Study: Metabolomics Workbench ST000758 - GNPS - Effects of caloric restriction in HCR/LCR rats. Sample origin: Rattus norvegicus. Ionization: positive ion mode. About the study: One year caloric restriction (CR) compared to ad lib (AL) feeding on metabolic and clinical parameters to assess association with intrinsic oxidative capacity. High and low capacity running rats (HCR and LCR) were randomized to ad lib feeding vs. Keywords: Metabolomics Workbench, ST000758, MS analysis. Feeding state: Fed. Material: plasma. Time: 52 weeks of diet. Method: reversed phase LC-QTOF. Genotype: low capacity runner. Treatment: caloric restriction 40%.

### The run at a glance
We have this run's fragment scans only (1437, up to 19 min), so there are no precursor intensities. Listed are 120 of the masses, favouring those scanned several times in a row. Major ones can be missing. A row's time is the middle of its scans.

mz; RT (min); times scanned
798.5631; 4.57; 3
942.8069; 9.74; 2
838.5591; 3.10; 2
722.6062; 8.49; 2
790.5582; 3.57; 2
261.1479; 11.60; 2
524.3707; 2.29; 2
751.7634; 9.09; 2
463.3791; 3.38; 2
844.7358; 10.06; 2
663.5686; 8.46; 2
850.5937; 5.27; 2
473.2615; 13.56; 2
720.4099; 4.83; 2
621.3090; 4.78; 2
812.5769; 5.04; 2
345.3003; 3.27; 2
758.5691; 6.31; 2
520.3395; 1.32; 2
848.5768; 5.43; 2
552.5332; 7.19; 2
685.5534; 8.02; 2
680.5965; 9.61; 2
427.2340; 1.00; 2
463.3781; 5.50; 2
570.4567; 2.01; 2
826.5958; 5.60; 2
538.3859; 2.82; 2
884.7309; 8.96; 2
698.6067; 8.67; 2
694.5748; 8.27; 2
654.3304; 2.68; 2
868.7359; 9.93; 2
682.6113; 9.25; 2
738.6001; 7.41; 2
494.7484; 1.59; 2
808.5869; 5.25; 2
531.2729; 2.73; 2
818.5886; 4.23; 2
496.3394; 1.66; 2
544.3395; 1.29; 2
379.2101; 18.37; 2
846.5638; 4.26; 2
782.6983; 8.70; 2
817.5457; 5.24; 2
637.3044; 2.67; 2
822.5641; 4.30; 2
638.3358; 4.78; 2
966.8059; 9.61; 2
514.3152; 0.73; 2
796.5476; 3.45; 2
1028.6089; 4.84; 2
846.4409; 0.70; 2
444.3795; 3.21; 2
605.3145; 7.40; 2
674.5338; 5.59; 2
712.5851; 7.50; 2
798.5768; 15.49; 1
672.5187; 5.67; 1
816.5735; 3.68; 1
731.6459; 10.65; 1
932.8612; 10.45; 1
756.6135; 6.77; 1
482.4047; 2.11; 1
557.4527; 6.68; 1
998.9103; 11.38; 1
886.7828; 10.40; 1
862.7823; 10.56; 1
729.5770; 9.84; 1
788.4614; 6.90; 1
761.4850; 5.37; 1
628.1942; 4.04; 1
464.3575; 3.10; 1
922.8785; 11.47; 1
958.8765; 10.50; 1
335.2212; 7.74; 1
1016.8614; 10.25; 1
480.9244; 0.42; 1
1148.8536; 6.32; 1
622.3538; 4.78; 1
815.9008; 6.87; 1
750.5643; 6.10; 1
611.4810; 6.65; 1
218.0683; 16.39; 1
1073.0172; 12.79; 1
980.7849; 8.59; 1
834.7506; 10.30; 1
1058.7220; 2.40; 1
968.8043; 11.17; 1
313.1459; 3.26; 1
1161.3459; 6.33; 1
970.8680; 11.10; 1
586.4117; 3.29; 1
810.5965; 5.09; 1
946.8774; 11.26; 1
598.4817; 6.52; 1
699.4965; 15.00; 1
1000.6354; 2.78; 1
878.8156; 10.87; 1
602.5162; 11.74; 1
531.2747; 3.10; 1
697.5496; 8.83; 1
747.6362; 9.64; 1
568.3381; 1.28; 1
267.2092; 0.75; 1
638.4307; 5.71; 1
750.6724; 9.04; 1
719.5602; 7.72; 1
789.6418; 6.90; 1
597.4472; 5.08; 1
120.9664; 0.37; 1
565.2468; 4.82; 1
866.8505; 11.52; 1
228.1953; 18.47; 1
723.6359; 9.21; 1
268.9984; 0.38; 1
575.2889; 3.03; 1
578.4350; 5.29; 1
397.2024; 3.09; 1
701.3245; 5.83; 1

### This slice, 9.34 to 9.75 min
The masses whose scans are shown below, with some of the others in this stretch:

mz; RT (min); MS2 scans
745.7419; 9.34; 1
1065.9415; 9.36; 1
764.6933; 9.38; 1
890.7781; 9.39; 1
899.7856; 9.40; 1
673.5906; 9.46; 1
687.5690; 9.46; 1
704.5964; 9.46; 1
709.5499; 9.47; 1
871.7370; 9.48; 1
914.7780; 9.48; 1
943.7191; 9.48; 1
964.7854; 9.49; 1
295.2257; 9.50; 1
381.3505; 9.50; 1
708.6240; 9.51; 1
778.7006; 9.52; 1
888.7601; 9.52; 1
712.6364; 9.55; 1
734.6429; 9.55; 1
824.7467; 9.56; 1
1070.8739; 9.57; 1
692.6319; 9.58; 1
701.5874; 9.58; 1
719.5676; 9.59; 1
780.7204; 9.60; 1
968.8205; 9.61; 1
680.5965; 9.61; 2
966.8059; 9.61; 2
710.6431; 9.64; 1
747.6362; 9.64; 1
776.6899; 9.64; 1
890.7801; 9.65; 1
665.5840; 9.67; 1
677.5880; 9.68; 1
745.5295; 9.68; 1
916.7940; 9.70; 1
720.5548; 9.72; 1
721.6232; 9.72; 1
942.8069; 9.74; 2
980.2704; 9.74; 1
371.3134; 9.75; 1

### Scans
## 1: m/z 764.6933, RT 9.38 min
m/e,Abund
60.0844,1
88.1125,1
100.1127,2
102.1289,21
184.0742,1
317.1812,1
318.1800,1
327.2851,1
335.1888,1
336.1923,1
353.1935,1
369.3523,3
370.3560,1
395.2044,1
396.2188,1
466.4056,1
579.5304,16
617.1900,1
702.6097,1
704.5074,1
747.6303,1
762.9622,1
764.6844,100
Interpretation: Fragments with one fitting formula: 102.1289 C6H16N+, 100.1127 C6H14N+, 88.1125 C5H14N+. No confident formula. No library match.

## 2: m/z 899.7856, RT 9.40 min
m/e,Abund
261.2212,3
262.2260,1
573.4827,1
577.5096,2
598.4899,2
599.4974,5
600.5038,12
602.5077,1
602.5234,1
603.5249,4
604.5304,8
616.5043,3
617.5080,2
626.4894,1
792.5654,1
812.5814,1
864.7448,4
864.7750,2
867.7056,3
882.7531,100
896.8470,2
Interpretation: Tentative composition C57H104NO6+. Class: Glycerolipids. What was isolated is the M+1 isotope of that ion.

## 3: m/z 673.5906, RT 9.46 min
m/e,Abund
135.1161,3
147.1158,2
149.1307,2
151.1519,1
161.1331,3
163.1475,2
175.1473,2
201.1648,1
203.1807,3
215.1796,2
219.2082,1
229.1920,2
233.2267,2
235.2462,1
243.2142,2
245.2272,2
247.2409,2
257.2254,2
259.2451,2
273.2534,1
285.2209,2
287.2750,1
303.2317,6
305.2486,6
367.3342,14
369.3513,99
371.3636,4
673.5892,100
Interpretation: Probably CE 20:4, C47H76O2, as [M+H]+. A better scan would help confirm this.
Peaks:
- m/z 673.5892 C47H77O2+ precursor
- m/z 369.3513 C27H45+
- m/z 367.3342 C27H43+
- m/z 305.2486 C20H33O2+
- m/z 303.2317 C20H31O2+

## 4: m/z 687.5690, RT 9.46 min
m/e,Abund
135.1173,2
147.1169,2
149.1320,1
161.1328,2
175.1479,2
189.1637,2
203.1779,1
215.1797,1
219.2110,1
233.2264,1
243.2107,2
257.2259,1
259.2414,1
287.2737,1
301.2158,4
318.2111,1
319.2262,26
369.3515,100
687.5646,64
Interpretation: Candidate ion formulas, none certain: C47H75O3+ 0.43. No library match.

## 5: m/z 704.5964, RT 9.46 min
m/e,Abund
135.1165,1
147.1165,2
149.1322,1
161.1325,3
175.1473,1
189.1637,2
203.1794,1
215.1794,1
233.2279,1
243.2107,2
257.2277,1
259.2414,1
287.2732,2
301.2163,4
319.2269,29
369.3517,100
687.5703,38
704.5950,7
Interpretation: Probably CE 20:5;O, C47H74O3, as [M+NH4]+.
Peaks:
- m/z 704.5950 C47H78NO3+ precursor
- m/z 687.5703 C47H75O3+ loss of NH3
- m/z 369.3517 C27H45+
- m/z 319.2269 C20H31O3+
- m/z 301.2163 C20H29O2+

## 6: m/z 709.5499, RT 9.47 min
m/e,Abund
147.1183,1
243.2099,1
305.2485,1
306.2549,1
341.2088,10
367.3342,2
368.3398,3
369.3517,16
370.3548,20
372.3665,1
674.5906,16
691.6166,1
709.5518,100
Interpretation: Elutes with scan 5, and together they fit one molecule, C47H74O3, as [M+NH4]+ there and [M+Na]+ here. Probably CE 20:5;O, C47H74O3, as [M+Na]+. This ion alone may not settle the call.
Peaks:
- m/z 709.5518 C47H74NaO3+ precursor
- m/z 305.2485 C20H33O2+

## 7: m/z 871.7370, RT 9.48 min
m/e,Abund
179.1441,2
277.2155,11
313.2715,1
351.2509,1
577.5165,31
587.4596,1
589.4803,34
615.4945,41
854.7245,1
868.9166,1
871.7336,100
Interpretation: Tentative composition C55H99O7+.
Peaks:
- m/z 871.7336 C55H99O7+ precursor
- m/z 615.4945 C39H67O5+
- m/z 589.4803 C37H65O5+
- m/z 577.5165 C37H69O4+
- m/z 277.2155 C18H29O2+
- m/z 179.1441 C12H19O+

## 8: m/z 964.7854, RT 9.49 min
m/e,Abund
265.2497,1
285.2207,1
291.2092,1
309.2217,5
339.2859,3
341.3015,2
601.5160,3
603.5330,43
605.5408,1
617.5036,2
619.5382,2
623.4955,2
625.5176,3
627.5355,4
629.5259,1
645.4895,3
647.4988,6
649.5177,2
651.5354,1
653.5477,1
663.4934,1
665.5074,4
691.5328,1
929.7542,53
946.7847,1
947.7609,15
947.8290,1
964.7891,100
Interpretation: Tentative composition C61H106NO7+.
Peaks:
- m/z 964.7891 C61H106NO7+ precursor
- m/z 929.7542 C61H101O6+ loss of H2O + NH3
- m/z 647.4988 C43H67O4+
- m/z 627.5355 C41H71O4+
- m/z 625.5176 C41H69O4+
- m/z 603.5330 C39H71O4+
- m/z 601.5160 C39H69O4+
- m/z 309.2217 C22H29O+

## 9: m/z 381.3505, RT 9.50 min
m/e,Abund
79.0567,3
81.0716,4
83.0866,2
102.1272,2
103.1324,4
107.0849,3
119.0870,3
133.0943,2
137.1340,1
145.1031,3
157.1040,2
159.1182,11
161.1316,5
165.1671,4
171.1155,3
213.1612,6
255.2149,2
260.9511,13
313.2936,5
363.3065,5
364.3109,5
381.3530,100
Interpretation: Tentative composition C28H45+. A better scan would help confirm this.

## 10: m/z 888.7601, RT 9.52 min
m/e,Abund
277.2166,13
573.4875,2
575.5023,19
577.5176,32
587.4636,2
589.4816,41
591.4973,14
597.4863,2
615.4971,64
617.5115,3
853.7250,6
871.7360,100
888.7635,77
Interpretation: Ion C55H102NO7+, likely [M+NH4]+ of C55H98O7; structure open. Class: Glycerolipids.
Peaks:
- m/z 888.7635 C55H102NO7+ precursor
- m/z 871.7360 C55H99O7+ loss of NH3
- m/z 853.7250 C55H97O6+ loss of H2O + NH3
- m/z 615.4971 C39H67O5+
- m/z 591.4973 C37H67O5+
- m/z 589.4816 C37H65O5+
- m/z 577.5176 C37H69O4+
- m/z 575.5023 C37H67O4+
- m/z 277.2166 C18H29O2+

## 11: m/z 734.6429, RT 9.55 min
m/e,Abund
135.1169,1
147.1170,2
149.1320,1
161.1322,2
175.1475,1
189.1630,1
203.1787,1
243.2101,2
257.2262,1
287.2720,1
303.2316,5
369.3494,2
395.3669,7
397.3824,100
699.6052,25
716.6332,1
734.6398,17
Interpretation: Ion C49H84NO3+, likely [M+NH4]+ of C49H80O3; structure open. Class: Steroids and steroid derivatives.
Chance of each structure for C49H80O3 [M+NH4]+:
- CCCCCC=CCC=CCC=CC=CC(O)CCCC(=O)OC1CCC2(C)C(=CCC3C2CCC2(C)C(C(C)CCC(CC)C(C)C)CCC32)C1 (in silico) (6%)
- CCCCCC(O)C=CC=CCC=CCC=CCCCC(=O)OC1CCC2(C)C(=CCC3C2CCC2(C)C(C(C)CCC(CC)C(C)C)CCC32)C1 (in silico) (4%)
- not listed (90%)
Peaks:
- m/z 734.6398 C49H84NO3+ precursor
- m/z 699.6052 C49H79O2+ loss of H2O + NH3
- m/z 397.3824 C29H49+
- m/z 395.3669 C29H47+
- m/z 303.2316 C20H31O2+

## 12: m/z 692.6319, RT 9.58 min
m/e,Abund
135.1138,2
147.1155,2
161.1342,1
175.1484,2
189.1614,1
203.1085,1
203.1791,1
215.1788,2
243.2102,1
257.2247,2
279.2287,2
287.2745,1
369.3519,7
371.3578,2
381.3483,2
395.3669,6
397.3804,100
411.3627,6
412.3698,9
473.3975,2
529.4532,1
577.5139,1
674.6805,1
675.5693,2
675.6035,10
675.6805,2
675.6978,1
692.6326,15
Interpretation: Ion C47H82NO2+, likely [M+NH4]+ of C47H78O2; structure open.
Chance of each structure for C47H78O2 [M+NH4]+:
- CCCCCC=CCC=CCC=CCCCCC(=O)OC1CCC2(C)C(=CCC3C2CCC2(C)C(C(C)CCC(CC)C(C)C)CCC32)C1 (49%)
- CCC=CCC=CCC=CCCCCCCCCC(=O)OC1CCC2(C)C(=CCC3C2CCC2(C)C(C(C)CCC(C)C(C)C)CCC32)C1 (4%)
- not listed (47%)
Peaks:
- m/z 692.6326 C47H82NO2+ precursor
- m/z 675.6035 C47H79O2+ loss of NH3
- m/z 411.3627 C29H47O+
- m/z 397.3804 C29H49+
- m/z 395.3669 C29H47+
- m/z 369.3519 C27H45+

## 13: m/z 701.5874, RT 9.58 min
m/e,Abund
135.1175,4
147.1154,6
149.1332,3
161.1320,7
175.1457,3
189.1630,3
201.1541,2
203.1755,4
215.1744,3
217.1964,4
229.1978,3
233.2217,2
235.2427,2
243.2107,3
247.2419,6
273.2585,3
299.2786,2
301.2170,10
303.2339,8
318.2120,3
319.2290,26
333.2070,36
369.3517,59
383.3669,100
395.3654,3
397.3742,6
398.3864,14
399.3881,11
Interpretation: Tentative composition C48H77O3+. This ion alone may not settle the call.
Peaks:
- m/z 383.3669 C28H47+
- m/z 369.3517 C27H45+
- m/z 319.2290 C20H31O3+
- m/z 303.2339 C20H31O2+
- m/z 301.2170 C20H29O2+
- m/z 247.2419 C18H31+
- m/z 161.1320 C12H17+

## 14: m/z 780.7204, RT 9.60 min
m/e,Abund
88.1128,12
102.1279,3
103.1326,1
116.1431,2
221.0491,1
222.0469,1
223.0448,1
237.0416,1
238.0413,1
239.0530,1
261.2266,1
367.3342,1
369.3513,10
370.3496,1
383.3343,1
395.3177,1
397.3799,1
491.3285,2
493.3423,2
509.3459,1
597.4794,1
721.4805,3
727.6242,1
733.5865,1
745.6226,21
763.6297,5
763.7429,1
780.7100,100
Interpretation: Fragments with one fitting formula: 116.1431 C7H18N+, 102.1279 C6H16N+, 88.1128 C5H14N+. No confident formula. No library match.

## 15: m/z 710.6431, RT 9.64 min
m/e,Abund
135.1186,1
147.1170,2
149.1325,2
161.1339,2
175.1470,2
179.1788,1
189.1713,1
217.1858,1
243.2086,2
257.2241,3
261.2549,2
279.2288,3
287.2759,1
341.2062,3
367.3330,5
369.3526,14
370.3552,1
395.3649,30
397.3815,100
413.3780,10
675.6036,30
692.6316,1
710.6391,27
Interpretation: Ion C47H84NO3+, likely [M+NH4]+ of C47H80O3; structure open. Class: Steroids and steroid derivatives.
Chance of each structure for C47H80O3 [M+NH4]+:
- CCC=CCC=CCC=CCCCCCCCC(=O)OC1(O)CCCC2CCC3C4CCC(C(C)CCC(CC)C(C)C)C4(C)CCC3C21C (7%)
- CCCCCC=CC=CC(O)CCCCCCCC(=O)OC1CCC2(C)C(=CCC3C2CCC2(C)C(C(C)CCC(CC)C(C)C)CCC32)C1 (in silico) (6%)
- CCCCCC(O)C=CC=CCCCCCCCC(=O)OC1CCC2(C)C(=CCC3C2CCC2(C)C(C(C)CCC(CC)C(C)C)CCC32)C1 (in silico) (5%)
- CCCCCC1OC1CC=CCCCCCCCC(=O)OC1CCC2(C)C(=CCC3C2CCC2(C)C(C(C)CCC(CC)C(C)C)CCC32)C1 (in silico) (4%)
- not listed (78%)
Peaks:
- m/z 710.6391 C47H84NO3+ precursor
- m/z 675.6036 C47H79O2+ loss of H2O + NH3
- m/z 413.3780 C29H49O+
- m/z 397.3815 C29H49+
- m/z 395.3649 C29H47+
- m/z 369.3526 C27H45+

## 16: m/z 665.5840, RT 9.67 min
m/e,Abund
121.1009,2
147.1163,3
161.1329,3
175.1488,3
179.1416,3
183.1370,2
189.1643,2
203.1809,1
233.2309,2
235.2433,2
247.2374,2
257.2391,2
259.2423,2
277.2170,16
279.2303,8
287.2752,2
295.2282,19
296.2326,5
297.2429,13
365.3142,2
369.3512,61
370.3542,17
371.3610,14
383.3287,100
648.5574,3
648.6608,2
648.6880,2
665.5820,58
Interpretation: Probably CE 18:2;O, C45H76O3, as [M+H]+.
Peaks:
- m/z 665.5820 C45H77O3+ precursor
- m/z 383.3287 C27H43O+
- m/z 369.3512 C27H45+
- m/z 297.2429 C18H33O3+
- m/z 295.2282 C18H31O3+
- m/z 279.2303 C18H31O2+
- m/z 277.2170 C18H29O2+

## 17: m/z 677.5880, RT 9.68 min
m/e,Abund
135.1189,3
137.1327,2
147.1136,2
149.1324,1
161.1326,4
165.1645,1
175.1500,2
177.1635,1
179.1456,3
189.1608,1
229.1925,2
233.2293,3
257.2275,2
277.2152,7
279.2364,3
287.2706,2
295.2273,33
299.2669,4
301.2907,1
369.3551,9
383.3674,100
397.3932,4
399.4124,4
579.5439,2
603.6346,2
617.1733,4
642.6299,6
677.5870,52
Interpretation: Tentative composition C46H77O3+. A better scan would help confirm this.
Peaks:
- m/z 677.5870 C46H77O3+ precursor
- m/z 383.3674 C28H47+
- m/z 295.2273 C18H31O3+
- m/z 277.2152 C18H29O2+

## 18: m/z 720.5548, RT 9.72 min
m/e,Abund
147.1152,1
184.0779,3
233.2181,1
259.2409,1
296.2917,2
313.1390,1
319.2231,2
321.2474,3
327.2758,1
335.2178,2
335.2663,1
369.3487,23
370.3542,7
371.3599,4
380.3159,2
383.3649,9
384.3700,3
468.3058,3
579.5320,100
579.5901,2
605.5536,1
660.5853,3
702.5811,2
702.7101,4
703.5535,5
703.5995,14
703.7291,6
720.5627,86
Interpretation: Fragments are those of a phosphatidylethanolamine. Mass fits PE 34:0, C39H78NO8P, as [M+H]+.
Peaks:
- m/z 579.5320 C37H71O4+
- m/z 383.3649 C28H47+

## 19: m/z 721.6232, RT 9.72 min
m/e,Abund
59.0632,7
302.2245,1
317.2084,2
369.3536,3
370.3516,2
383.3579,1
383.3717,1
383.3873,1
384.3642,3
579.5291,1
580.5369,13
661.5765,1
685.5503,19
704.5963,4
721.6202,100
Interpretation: Composition C47H81N2O3+; not identified further. This ion alone may not settle the call.

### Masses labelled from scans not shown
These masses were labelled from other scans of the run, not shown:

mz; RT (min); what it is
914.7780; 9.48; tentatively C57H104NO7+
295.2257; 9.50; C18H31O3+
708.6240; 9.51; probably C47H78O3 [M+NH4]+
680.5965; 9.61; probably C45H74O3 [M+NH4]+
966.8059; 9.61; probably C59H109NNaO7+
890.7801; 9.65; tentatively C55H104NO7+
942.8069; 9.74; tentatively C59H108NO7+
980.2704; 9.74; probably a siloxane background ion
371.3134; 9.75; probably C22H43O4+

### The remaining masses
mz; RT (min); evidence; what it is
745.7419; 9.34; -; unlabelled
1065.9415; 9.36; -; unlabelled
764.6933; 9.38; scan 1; unlabelled
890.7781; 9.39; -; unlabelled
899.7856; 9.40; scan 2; perhaps an isotope peak of C57H104NO6+
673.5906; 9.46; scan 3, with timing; likely CE 20:4, C47H76O2 [M+H]+, though it may just be [M+H-H2O]+ of the molecule that gives 708.6240 (C47H78O3)
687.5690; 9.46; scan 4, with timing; probably [M+H]+ of the molecule that gives 704.5964 (likely CE 20:5;O)
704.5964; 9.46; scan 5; likely CE 20:5;O, C47H74O3 [M+NH4]+
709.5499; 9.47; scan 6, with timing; probably [M+Na]+ of the molecule that gives 704.5964 (likely CE 20:5;O)
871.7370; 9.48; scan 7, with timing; probably [M+H]+ of the molecule that gives 888.7601 (C55H98O7)
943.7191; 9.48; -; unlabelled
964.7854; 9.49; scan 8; tentatively C61H106NO7+
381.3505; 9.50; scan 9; tentatively C28H45+
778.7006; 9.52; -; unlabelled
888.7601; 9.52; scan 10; probably C55H98O7 [M+NH4]+
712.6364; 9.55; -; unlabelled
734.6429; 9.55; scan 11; probably C49H80O3 [M+NH4]+
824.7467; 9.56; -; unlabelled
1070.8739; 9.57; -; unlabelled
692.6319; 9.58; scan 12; probably C47H78O2 [M+NH4]+
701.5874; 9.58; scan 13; tentatively C48H77O3+
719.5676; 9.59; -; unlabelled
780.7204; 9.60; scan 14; unlabelled
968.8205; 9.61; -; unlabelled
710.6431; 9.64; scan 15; probably C47H80O3 [M+NH4]+
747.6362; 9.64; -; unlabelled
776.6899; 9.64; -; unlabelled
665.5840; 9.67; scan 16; likely CE 18:2;O, C45H76O3 [M+H]+
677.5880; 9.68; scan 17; tentatively C46H77O3+
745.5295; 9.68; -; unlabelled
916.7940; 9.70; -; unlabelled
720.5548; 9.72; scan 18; PE 34:0, C39H78NO8P [M+H]+
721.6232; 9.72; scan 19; probably C47H81N2O3+

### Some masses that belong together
- At 9.46 min, 3 masses probably come from one molecule, likely CE 20:5;O (C47H74O3): 704.5964 [M+NH4]+, 687.5690 [M+H]+ and 709.5499 [M+Na]+.
- At 9.52 min, 2 masses probably come from one molecule, C55H98O7: 888.7601 [M+NH4]+ and 871.7370 [M+H]+.